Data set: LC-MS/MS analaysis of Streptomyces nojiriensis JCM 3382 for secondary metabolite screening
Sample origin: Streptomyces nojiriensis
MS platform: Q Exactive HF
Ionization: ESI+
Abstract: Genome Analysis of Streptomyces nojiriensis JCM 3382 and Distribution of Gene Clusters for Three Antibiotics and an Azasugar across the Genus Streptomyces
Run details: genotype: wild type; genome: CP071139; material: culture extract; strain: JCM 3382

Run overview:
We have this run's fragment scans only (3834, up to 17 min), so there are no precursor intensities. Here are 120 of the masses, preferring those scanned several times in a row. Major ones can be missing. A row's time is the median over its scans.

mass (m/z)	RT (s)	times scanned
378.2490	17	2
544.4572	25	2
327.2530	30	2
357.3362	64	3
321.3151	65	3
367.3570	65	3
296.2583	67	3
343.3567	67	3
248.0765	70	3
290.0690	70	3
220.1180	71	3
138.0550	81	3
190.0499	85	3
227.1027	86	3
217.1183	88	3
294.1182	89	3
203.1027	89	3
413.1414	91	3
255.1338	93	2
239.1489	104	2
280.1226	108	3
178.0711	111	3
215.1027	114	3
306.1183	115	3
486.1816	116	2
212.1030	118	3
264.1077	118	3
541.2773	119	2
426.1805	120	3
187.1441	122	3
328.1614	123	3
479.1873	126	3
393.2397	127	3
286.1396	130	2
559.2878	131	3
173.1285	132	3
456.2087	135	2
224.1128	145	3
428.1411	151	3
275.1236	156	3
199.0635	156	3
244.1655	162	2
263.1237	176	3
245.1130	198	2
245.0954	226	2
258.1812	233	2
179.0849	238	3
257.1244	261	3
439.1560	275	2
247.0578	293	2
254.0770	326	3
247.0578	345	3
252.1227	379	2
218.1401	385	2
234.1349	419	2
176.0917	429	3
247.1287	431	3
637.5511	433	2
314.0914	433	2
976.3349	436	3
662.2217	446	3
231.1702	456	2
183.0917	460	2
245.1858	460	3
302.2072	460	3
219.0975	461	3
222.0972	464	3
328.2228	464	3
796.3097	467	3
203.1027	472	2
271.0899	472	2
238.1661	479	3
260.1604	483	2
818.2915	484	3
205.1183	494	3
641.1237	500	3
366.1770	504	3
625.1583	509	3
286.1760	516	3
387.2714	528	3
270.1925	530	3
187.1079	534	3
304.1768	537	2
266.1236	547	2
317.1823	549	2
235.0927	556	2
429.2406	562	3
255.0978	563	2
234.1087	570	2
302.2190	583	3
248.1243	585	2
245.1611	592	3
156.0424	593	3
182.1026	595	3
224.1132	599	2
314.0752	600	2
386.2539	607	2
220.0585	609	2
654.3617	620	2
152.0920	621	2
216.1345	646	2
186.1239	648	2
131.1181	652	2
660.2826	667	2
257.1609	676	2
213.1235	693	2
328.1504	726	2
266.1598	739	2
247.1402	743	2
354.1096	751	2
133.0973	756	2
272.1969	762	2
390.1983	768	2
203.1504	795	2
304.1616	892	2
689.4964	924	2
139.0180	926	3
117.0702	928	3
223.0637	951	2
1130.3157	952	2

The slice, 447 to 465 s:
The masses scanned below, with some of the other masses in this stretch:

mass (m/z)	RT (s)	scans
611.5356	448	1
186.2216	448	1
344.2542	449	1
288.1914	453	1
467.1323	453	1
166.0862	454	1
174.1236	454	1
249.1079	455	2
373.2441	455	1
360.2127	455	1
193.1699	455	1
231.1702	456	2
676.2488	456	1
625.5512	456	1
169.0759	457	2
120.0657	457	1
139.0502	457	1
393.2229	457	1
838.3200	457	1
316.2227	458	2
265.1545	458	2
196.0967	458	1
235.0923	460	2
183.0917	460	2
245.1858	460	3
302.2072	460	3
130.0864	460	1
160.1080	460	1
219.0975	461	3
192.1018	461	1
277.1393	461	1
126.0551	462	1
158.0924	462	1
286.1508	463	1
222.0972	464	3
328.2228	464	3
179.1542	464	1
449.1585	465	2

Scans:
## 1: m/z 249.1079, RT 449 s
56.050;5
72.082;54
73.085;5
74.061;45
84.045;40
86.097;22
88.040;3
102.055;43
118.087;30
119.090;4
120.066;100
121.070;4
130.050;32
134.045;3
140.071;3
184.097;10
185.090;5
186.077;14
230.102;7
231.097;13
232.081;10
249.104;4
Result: Tentatively gamma-glutamylthreonine, CC(O)C(NC(=O)CCC(N)C(=O)O)C(=O)O (C9H16N2O6, [M+H]+). Likely class: Carboxylic acids and derivatives.
Peak assignments:
- 56.050 C3H6N+
- 72.082 C4H10N+
- 74.061 C3H8NO+
- 84.045 C4H6NO+
- 86.097 C5H12N+
- 102.055 C4H8NO2+
- 118.087 C5H12NO2+
- 120.066 C4H10NO3+
- 130.050 C5H8NO3+
- 186.077 C8H12NO4+ (loss of CH5NO2)
- 231.097 C9H15N2O5+ (loss of H2O)
- 232.081 C9H14NO6+ (loss of NH3)
Chance of each structure for C9H16N2O6 [M+H]+:
- gamma-glutamylthreonine, CC(O)C(NC(=O)CCC(N)C(=O)O)C(=O)O 64%
- other 36%

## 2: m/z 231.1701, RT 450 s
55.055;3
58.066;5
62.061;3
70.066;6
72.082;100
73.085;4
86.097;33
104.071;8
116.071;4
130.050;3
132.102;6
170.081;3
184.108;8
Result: C11H23N2O3+; most likely C11H22N2O3 as [M+H]+. No structure assigned. Likely class: Carboxylic acids and derivatives.
Peak assignments:
- 58.066 C3H8N+
- 70.066 C4H8N+
- 72.082 C4H10N+
- 86.097 C5H12N+
- 104.071 C4H10NO2+
- 132.102 C6H14NO2+ (loss of C5H9NO)
Chance of each structure for C11H22N2O3 [M+H]+:
- Valylleucine, CC(C)CC(NC(=O)C(N)C(C)C)C(=O)O 8%
- ValylIsoleucine, CCC(C)C(NC(=O)C(N)C(C)C)C(=O)O 5%
- other 87%

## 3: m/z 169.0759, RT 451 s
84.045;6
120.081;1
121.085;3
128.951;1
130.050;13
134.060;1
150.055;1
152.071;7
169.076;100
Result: Fragments with one fitting formula: 120.081 C8H10N+. No confident formula. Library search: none.

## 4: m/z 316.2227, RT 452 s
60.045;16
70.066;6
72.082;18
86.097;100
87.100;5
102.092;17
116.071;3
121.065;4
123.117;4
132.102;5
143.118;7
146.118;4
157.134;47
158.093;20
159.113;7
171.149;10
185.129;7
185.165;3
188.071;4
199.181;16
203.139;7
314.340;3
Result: C15H30N3O4+; most likely C15H29N3O4 as [M+H]+. No structure assigned.
Peak assignments:
- 60.045 C2H6NO+
- 70.066 C4H8N+
- 72.082 C4H10N+
- 86.097 C5H12N+
- 102.092 C5H12NO+
- 121.065 C8H9O+
- 123.117 C9H15+
- 132.102 C6H14NO2+
- 143.118 C7H15N2O+
- 157.134 C8H17N2O+
- 158.093 C6H12N3O2+
- 159.113 C7H15N2O2+
- 171.149 C9H19N2O+
- 185.129 C9H17N2O2+
- 199.181 C11H23N2O+
- 203.139 C9H19N2O3+

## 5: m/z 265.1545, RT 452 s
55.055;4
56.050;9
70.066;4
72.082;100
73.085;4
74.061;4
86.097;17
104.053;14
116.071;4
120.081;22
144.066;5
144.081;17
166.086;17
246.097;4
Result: Likely Valylphenylalanine, CC(C)C(N)C(=O)NC(Cc1ccccc1)C(=O)O or a close isomer (C14H20N2O3, [M+H]+). Likely class: Carboxylic acids and derivatives.
Peak assignments:
- 55.055 C4H7+
- 56.050 C3H6N+
- 72.082 C4H10N+
- 86.097 C5H12N+
- 116.071 C5H10NO2+
- 120.081 C8H10N+
- 144.066 C6H10NO3+
- 144.081 C10H10N+
- 166.086 C9H12NO2+ (loss of C5H9NO)
Chance of each structure for C14H20N2O3 [M+H]+:
- Valylphenylalanine, CC(C)C(N)C(=O)NC(Cc1ccccc1)C(=O)O 36%
- other 64%

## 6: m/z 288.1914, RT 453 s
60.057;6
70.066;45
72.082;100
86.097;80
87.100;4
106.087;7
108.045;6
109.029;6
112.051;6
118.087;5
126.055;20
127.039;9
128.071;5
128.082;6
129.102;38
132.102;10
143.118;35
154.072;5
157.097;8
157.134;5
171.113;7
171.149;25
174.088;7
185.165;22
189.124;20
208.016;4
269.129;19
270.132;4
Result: Fragments with one fitting formula: 174.088 C6H12N3O3+, 171.149 C9H19N2O+, 171.113 C8H15N2O2+, 157.097 C7H13N2O2+, 143.118 C7H15N2O+, 132.102 C6H14NO2+, 129.102 C6H13N2O+, 128.082 C5H10N3O+, 127.039 C6H7O3+, 126.055 C6H8NO2+, 118.087 C5H12NO2+, 112.051 C4H6N3O+, 106.087 C4H12NO2+, 86.097 C5H12N+. No confident formula. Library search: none.

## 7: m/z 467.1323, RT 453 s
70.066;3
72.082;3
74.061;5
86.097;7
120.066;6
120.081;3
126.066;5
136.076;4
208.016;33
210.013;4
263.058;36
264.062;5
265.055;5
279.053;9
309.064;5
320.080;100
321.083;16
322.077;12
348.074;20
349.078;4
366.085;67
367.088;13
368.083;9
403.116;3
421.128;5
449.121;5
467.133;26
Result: Fragments with one fitting formula: 120.066 C4H10NO3+, 86.097 C5H12N+. No confident formula. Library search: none.

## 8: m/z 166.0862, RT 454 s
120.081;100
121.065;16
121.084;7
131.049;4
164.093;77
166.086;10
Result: Ion formula C9H12NO2+; adduct and structure open. Possibly formed in the source.
Peak assignments:
- 120.081 C8H10N+ (loss of CH2O2)
- 121.065 C8H9O+ (loss of CH3NO)
- 166.086 C9H12NO2+ (precursor)

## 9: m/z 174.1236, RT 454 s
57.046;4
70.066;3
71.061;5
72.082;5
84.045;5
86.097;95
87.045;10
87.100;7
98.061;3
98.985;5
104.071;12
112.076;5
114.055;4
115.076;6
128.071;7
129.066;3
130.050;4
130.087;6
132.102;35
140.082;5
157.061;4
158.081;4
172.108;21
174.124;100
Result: C7H16N3O2+; most likely C7H15N3O2 as [M+H]+. No structure assigned. Likely class: Carboxylic acids and derivatives.
Peak assignments:
- 71.061 C3H7N2+
- 72.082 C4H10N+
- 84.045 C4H6NO+ (loss of C3H10N2O)
- 86.097 C5H12N+ (loss of C2H4N2O2)
- 87.045 C4H7O2+ (loss of C3H9N3)
- 104.071 C4H10NO2+ (loss of C3H6N2)
- 112.076 C6H10NO+ (loss of CH6N2O)
- 114.055 C5H8NO2+ (loss of C2H8N2)
- 115.076 C6H11O2+ (loss of CH5N3)
- 128.071 C6H10NO2+ (loss of CH6N2)
- 130.087 C6H12NO2+ (loss of CH4N2)
- 132.102 C6H14NO2+ (loss of CH2N2)
- 140.082 C6H10N3O+
- 174.124 C7H16N3O2+ (precursor)
Chance of each structure for C7H15N3O2 [M+H]+:
- N-amidino-leucine, CC(C)CC(NC(=N)N)C(=O)O 15%
- N-amidino-isoleucine, CCC(C)C(NC(=N)N)C(=O)O 6%
- CN=C(NC)NCCCC(=O)O (in silico) 5%
- CC(C)C(C(=O)O)N(C)C(=N)N (in silico) 4%
- other 70%

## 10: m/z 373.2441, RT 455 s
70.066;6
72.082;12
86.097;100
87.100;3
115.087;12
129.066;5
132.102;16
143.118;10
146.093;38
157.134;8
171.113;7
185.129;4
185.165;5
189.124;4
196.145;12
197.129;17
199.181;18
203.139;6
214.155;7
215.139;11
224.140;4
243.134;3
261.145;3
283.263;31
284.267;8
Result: Tentative composition C17H33N4O5+.
Peak assignments:
- 70.066 C4H8N+
- 72.082 C4H10N+
- 86.097 C5H12N+
- 115.087 C5H11N2O+
- 129.066 C5H9N2O2+
- 132.102 C6H14NO2+
- 143.118 C7H15N2O+
- 146.093 C5H12N3O2+
- 157.134 C8H17N2O+
- 171.113 C8H15N2O2+
- 185.165 C10H21N2O+
- 196.145 C10H18N3O+
- 197.129 C10H17N2O2+
- 199.181 C11H23N2O+
- 203.139 C9H19N2O3+
- 214.155 C10H20N3O2+
- 215.139 C10H19N2O3+
- 224.140 C11H18N3O2+

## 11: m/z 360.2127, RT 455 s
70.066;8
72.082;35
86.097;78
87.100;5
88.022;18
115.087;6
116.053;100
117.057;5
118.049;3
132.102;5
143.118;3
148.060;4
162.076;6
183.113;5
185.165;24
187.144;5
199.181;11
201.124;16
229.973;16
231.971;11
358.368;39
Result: Tentative composition C16H30N3O6+. This spectrum alone may not be enough to confirm it. Much of the strong signal is not assigned to this ion.

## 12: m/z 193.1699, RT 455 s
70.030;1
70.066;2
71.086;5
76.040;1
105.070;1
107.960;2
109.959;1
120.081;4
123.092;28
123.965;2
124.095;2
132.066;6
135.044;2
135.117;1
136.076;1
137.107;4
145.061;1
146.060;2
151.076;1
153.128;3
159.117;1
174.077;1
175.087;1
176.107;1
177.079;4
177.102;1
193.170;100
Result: C12H21N2+; most likely C12H20N2 as [M+H]+. No structure assigned.
Peak assignments:
- 70.066 C4H8N+
- 71.086 C5H11+
- 120.081 C8H10N+ (loss of C4H11N)
- 123.092 C7H11N2+ (loss of C5H10)
- 137.107 C8H13N2+ (loss of C4H8)
- 193.170 C12H21N2+ (precursor)

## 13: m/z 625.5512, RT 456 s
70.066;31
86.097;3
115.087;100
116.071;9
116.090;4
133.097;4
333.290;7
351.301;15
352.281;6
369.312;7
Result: [M+H]+ of C37H72N2O5; a weak lead is CCCCCCCCCCCCCCCC(=O)OC(CCCCCCCCCCCCC)CC(=O)NC(CCCN)C(=O)O or something close to it. Likely class: Carboxylic acids and derivatives.
Peak assignments:
- 70.066 C4H8N+
- 115.087 C5H11N2O+
- 116.071 C5H10NO2+
- 133.097 C5H13N2O2+
- 351.301 C21H39N2O2+
- 369.312 C21H41N2O3+
Chance of each structure for C37H72N2O5 [M+H]+:
- CCCCCCCCCCCCCCCC(=O)OC(CCCCCCCCCCCCC)CC(=O)NC(CCCN)C(=O)O 42%
- CCCCCCCCCCCCCCCC(=O)OC(CCCCCCCC)CCCCCCC(=O)NC(CCCN)C(=O)O 4%
- other 54%

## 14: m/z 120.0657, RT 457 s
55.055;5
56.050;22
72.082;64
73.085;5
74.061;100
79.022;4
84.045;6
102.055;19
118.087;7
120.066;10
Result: C4H10NO3+; most likely C4H9NO3 as [M+H]+. No structure assigned. Likely class: Carboxylic acids and derivatives.
Peak assignments:
- 56.050 C3H6N+ (loss of CH2O2 + H2O)
- 74.061 C3H8NO+ (loss of CH2O2)
- 84.045 C4H6NO+ (loss of 2 H2O)
- 102.055 C4H8NO2+ (loss of H2O)
- 120.066 C4H10NO3+ (precursor)
Chance of each structure for C4H9NO3 [M+H]+:
- threonine, CC(O)C(N)C(=O)O 36%
- 3-amino-3-hydroxy-2-methylpropanoic acid, CC(C(=O)O)C(N)O 6%
- N-Methylserine, CNC(CO)C(=O)O 4%
- Homoserine, NC(CCO)C(=O)O 3%
- other 51%

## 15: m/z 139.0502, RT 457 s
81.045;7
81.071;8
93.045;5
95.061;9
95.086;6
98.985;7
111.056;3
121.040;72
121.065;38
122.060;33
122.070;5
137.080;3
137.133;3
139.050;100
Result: Tentatively Urocanic acid, O=C(O)C=Cc1cnc[nH]1 (C6H6N2O2, [M+H]+).
Peak assignments:
- 81.045 C4H5N2+ (loss of C2H2O2)
- 93.045 C5H5N2+ (loss of CH2O2)
- 95.061 C5H7N2+ (loss of CO2)
- 121.040 C6H5N2O+ (loss of H2O)
- 139.050 C6H7N2O2+ (precursor)
Chance of each structure for C6H6N2O2 [M+H]+:
- Urocanic acid, O=C(O)C=Cc1cnc[nH]1 59%
- other 41%

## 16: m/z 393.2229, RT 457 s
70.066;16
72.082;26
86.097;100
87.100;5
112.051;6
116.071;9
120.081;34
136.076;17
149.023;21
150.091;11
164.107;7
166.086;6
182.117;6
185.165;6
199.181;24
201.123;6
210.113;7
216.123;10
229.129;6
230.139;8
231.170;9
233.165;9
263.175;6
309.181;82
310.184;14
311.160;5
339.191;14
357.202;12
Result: C17H33N2O8+; most likely C17H32N2O8 as [M+H]+. No structure assigned. Likely class: Carboxylic acids and derivatives.
Peak assignments:
- 70.066 C4H8N+
- 72.082 C4H10N+
- 86.097 C5H12N+
- 116.071 C5H10NO2+
- 120.081 C8H10N+
- 136.076 C8H10NO+
- 149.023 C8H5O3+
- 150.091 C9H12NO+
- 164.107 C10H14NO+
- 166.086 C9H12NO2+
- 182.117 C10H16NO2+
- 185.165 C10H21N2O+
- 199.181 C11H23N2O+
- 201.123 C9H17N2O3+
- 210.113 C11H16NO3+
- 216.123 C10H18NO4+
- 230.139 C11H20NO4+
- 231.170 C11H23N2O3+
- 233.165 C14H21N2O+
- 263.175 C15H23N2O2+
- 309.181 C16H25N2O4+
- 339.191 C17H27N2O5+ (loss of 3 H2O)
- 357.202 C17H29N2O6+ (loss of 2 H2O)

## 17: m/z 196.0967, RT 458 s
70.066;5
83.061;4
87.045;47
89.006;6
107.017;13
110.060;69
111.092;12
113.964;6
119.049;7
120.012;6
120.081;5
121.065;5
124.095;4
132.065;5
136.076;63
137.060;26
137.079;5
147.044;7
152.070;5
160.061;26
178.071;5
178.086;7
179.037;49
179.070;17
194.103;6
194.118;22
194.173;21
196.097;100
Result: C10H14NO3+; most likely C10H13NO3 as [M+H]+. No structure assigned.
Peak assignments:
- 70.066 C4H8N+
- 87.045 C4H7O2+
- 110.060 C6H8NO+ (loss of C4H6O2)
- 119.049 C8H7O+ (loss of C2H7NO2)
- 120.081 C8H10N+ (loss of C2H4O3)
- 121.065 C8H9O+ (loss of C2H5NO2)
- 132.065 C5H10NO3+ (loss of C5H4)
- 136.076 C8H10NO+ (loss of C2H4O2)
- 137.060 C8H9O2+ (loss of C2H5NO)
- 147.044 C9H7O2+
- 152.070 C8H10NO2+ (loss of C2H4O)
- 178.086 C10H12NO2+ (loss of H2O)
- 196.097 C10H14NO3+ (precursor)
Chance of each structure for C10H13NO3 [M+H]+:
- Tyrosine methyl ester, COC(=O)C(N)Cc1ccc(O)cc1 24%
- other 76%

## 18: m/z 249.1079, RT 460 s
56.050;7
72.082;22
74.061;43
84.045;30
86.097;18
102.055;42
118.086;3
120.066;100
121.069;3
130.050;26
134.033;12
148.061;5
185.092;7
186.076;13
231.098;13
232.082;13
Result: Tentatively gamma-glutamylthreonine, CC(O)C(NC(=O)CCC(N)C(=O)O)C(=O)O (C9H16N2O6, [M+H]+). Likely class: Carboxylic acids and derivatives.
Peak assignments:
- 56.050 C3H6N+
- 72.082 C4H10N+
- 74.061 C3H8NO+
- 84.045 C4H6NO+
- 86.097 C5H12N+
- 102.055 C4H8NO2+
- 120.066 C4H10NO3+
- 130.050 C5H8NO3+
- 148.061 C5H10NO4+
- 185.092 C8H13N2O3+ (loss of CH2O2 + H2O)
- 186.076 C8H12NO4+ (loss of CH5NO2)
- 231.098 C9H15N2O5+ (loss of H2O)
- 232.082 C9H14NO6+ (loss of NH3)
Chance of each structure for C9H16N2O6 [M+H]+:
- gamma-glutamylthreonine, CC(O)C(NC(=O)CCC(N)C(=O)O)C(=O)O 66%
- other 34%

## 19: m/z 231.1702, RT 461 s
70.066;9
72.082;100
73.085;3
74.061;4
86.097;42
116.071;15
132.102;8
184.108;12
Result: [M+H]+ of C11H22N2O3; a weak lead is ValylIsoleucine, CCC(C)C(NC(=O)C(N)C(C)C)C(=O)O or something close to it. Likely class: Carboxylic acids and derivatives.
Peak assignments:
- 70.066 C4H8N+
- 72.082 C4H10N+
- 86.097 C5H12N+
- 116.071 C5H10NO2+
- 132.102 C6H14NO2+ (loss of C5H9NO)

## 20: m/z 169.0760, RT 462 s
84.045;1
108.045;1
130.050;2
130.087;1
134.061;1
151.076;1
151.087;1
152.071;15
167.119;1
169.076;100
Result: Fragments with one fitting formula: 108.045 C6H6NO+. No confident formula. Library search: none.

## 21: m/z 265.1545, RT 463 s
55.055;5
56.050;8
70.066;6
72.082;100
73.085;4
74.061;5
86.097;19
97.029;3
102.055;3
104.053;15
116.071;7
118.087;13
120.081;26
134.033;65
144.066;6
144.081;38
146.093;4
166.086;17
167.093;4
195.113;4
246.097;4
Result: C14H21N2O3+; most likely C14H20N2O3 as [M+H]+. No structure assigned. Likely class: Carboxylic acids and derivatives.
Peak assignments:
- 55.055 C4H7+
- 56.050 C3H6N+
- 70.066 C4H8N+
- 72.082 C4H10N+
- 74.061 C3H8NO+
- 86.097 C5H12N+
- 116.071 C5H10NO2+
- 118.087 C5H12NO2+
- 120.081 C8H10N+
- 144.066 C6H10NO3+
- 144.081 C10H10N+
- 166.086 C9H12NO2+ (loss of C5H9NO)
- 195.113 C10H15N2O2+ (loss of C4H6O)
Chance of each structure for C14H20N2O3 [M+H]+:
- Valylphenylalanine, CC(C)C(N)C(=O)NC(Cc1ccccc1)C(=O)O 15%
- other 85%

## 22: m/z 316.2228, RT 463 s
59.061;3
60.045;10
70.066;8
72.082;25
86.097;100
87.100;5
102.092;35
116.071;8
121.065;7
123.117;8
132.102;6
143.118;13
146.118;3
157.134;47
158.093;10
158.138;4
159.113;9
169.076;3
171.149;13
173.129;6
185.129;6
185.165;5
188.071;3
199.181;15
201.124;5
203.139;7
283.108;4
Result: C15H30N3O4+; most likely C15H29N3O4 as [M+H]+. No structure assigned.
Peak assignments:
- 60.045 C2H6NO+
- 70.066 C4H8N+
- 72.082 C4H10N+
- 86.097 C5H12N+
- 102.092 C5H12NO+
- 116.071 C5H10NO2+
- 121.065 C8H9O+
- 123.117 C9H15+
- 132.102 C6H14NO2+
- 143.118 C7H15N2O+
- 157.134 C8H17N2O+
- 158.093 C6H12N3O2+
- 159.113 C7H15N2O2+
- 171.149 C9H19N2O+
- 173.129 C8H17N2O2+
- 185.129 C9H17N2O2+
- 185.165 C10H21N2O+
- 199.181 C11H23N2O+
- 201.124 C9H17N2O3+
- 203.139 C9H19N2O3+

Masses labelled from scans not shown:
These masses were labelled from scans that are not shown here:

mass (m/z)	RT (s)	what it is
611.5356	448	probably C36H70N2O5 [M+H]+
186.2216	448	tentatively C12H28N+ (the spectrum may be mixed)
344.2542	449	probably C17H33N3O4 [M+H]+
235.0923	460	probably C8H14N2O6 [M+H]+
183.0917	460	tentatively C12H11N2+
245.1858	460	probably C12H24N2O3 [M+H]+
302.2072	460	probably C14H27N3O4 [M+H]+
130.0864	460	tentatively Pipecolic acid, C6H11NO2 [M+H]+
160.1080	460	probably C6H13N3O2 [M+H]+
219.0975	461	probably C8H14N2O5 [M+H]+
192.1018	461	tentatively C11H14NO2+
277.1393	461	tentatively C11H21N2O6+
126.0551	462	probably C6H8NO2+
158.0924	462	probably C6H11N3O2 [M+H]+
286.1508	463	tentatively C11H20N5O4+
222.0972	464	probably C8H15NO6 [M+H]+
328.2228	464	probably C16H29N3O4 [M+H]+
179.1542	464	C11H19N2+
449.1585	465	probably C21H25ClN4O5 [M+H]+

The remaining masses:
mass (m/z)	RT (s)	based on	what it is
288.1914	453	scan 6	not assigned
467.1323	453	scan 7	not assigned
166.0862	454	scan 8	C9H12NO2+
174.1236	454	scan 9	probably C7H15N3O2 [M+H]+
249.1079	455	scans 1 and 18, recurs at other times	tentatively gamma-glutamylthreonine, C9H16N2O6 [M+H]+ (perhaps background, or a peak's tail)
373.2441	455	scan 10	tentatively C17H33N4O5+
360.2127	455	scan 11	tentatively C16H30N3O6+ (the spectrum may be mixed)
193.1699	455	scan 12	probably C12H20N2 [M+H]+
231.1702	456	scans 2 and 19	tentatively ValylIsoleucine or an isomer, C11H22N2O3 [M+H]+
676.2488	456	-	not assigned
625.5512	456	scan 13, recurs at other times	tentatively CCCCCCCCCCCCCCCC(=O)OC(CCCCCCCCCCCCC)CC(=O)NC(CCCN)C(=O)O or an isomer, C37H72N2O5 [M+H]+ (perhaps background, or a peak's tail)
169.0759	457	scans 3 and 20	not assigned
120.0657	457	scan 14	probably C4H9NO3 [M+H]+
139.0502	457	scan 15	tentatively Urocanic acid, C6H6N2O2 [M+H]+
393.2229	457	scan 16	probably C17H32N2O8 [M+H]+
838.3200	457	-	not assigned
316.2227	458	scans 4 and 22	probably C15H29N3O4 [M+H]+
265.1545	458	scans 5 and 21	likely Valylphenylalanine or an isomer, C14H20N2O3 [M+H]+
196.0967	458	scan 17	probably C10H13NO3 [M+H]+